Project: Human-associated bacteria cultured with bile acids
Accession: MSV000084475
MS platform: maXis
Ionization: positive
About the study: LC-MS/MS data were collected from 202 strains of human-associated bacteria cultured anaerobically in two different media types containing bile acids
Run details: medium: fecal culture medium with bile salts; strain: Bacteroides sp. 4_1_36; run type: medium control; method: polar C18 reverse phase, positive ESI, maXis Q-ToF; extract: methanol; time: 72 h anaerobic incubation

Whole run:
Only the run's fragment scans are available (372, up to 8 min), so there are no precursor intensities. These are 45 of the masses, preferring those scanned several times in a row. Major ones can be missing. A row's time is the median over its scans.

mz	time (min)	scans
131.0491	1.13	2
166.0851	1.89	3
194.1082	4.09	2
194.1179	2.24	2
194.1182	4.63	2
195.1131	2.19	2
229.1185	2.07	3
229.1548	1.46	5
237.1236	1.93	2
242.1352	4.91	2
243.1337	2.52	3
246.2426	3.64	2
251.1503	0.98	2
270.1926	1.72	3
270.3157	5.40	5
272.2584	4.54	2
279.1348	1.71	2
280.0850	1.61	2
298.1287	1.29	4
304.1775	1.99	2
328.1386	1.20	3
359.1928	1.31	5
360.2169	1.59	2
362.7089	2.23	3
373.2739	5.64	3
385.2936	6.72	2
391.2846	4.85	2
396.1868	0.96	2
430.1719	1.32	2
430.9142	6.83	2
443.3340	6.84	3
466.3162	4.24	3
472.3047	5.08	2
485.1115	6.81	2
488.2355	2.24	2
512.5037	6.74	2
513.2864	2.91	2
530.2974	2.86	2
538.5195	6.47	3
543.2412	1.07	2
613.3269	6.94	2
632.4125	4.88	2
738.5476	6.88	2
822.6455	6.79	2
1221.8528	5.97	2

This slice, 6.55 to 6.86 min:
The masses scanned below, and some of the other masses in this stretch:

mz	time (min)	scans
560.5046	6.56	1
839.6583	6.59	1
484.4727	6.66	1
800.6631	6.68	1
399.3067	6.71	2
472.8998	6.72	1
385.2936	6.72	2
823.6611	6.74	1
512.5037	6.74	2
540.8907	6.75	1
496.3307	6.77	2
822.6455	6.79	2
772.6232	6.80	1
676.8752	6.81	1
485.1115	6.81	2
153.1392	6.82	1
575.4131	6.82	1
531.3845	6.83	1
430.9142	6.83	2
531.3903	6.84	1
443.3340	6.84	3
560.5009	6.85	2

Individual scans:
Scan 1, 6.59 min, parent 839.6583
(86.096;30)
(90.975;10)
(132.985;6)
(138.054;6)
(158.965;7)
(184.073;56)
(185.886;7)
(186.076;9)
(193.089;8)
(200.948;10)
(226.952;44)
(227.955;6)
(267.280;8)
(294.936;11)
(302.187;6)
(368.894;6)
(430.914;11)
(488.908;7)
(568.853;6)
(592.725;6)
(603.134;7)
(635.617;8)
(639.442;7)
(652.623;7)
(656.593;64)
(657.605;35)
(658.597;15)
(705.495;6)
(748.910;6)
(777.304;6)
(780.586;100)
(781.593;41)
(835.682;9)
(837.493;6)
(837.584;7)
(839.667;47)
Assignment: Mass differences fit C3H9N to 780.586. Assigned ions: 780.586 C43H84NNaO7P+, 652.623 C41H82NO4+, 267.280 C17H35N2+, 138.054 C7H8NO2+, 86.096 C5H12N+. A weak lead: SM 41:1;O3, C46H93N2O7P, [M+Na]+. (p = 0.58)

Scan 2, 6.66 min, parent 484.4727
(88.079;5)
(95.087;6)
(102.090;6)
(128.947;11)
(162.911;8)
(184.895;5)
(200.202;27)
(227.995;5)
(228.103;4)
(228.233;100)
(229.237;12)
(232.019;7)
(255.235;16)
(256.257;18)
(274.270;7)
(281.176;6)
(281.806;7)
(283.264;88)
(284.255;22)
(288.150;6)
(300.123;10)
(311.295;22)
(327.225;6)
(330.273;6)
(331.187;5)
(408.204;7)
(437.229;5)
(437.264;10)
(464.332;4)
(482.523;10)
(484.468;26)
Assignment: The ion is C30H62NO3+. This scan alone may not settle the call. (p = 0.94)

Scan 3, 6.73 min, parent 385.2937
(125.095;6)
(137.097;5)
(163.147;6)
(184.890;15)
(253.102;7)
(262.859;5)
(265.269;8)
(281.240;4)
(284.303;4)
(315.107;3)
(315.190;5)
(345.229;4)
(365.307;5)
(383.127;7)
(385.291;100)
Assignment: Likely siloxane background ion. This scan alone may not settle the call. (p = 0.89)

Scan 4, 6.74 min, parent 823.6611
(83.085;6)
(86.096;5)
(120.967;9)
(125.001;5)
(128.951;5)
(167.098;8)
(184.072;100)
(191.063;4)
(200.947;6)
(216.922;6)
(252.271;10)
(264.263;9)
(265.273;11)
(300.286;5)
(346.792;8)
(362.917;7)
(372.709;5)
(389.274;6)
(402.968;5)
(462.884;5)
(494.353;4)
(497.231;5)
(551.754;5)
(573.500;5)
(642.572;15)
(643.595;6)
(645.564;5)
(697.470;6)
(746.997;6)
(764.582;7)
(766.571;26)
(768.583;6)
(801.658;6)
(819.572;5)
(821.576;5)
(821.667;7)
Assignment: Fragments with one fitting formula: 86.096 C5H12N+, 83.085 C6H11+. No formula scored well. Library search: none.

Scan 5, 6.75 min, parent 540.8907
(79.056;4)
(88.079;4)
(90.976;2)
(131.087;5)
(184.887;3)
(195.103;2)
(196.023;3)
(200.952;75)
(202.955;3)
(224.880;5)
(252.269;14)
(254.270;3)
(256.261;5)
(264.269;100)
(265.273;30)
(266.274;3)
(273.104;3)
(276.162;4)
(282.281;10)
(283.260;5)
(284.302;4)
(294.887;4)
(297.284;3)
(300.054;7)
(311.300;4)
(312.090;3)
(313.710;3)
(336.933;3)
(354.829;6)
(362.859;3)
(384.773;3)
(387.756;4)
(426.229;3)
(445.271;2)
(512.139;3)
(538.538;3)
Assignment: Likely inorganic or metal-containing ion. This scan alone may not settle the call. (p = 0.67)

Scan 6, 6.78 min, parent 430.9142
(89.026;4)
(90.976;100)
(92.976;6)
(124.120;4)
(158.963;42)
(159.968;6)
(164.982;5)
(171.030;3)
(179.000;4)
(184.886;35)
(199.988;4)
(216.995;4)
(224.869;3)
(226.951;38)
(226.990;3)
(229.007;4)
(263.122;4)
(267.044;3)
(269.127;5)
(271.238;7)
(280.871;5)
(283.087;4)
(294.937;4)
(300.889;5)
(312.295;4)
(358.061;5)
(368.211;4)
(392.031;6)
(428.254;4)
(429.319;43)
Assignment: Likely salt cluster ion. (p = 0.80)

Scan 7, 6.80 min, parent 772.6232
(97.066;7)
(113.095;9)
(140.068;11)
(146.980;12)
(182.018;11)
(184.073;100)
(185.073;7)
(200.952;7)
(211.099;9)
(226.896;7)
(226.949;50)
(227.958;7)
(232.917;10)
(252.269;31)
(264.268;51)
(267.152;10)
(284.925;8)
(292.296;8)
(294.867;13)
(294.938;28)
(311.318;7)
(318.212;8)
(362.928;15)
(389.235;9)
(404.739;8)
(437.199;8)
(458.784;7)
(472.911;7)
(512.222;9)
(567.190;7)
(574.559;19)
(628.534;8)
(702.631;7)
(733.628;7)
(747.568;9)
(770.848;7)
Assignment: Fragments: 264.268 C18H34N+, 252.269 C17H34N+, 184.073 C5H15NO4P+. Likely the lipid PC O-36:2 (C44H86NO7P, [M+H]+). (p = 0.74)

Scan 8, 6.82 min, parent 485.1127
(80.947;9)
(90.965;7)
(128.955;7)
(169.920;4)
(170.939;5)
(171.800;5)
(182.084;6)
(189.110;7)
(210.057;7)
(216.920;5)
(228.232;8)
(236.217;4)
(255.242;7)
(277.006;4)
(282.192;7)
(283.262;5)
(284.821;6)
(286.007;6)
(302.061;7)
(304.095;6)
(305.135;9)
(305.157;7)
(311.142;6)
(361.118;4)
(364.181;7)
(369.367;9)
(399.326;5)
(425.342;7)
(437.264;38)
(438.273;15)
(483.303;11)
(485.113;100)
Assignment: Tentative composition C23H21F3N2NaO3S+. Another ion of the same compound would help confirm this.

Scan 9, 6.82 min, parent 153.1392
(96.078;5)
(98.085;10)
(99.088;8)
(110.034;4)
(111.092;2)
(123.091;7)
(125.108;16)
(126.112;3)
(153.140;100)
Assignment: Mass differences fit C2H4 to 125.108, C3H6 to 111.092. The ion is C9H17N2+. This scan alone may not settle the call.

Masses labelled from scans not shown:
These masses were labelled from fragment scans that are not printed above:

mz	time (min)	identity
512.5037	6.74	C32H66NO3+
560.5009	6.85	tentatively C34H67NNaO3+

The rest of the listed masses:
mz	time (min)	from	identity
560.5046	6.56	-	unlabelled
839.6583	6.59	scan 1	tentatively SM 41:1;O3, C46H93N2O7P [M+Na]+
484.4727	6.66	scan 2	probably C30H62NO3+
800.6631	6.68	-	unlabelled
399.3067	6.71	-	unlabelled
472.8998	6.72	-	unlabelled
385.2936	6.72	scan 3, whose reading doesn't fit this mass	unlabelled
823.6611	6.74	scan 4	unlabelled
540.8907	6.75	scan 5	probably an inorganic or metal-containing ion
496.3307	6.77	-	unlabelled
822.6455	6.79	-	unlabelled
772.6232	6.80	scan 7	likely PC O-36:2, C44H86NO7P [M+H]+
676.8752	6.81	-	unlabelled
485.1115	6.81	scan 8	tentatively C23H21F3N2NaO3S+
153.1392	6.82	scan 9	probably C9H17N2+
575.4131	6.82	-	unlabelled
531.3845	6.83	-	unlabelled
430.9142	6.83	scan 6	probably a salt cluster ion
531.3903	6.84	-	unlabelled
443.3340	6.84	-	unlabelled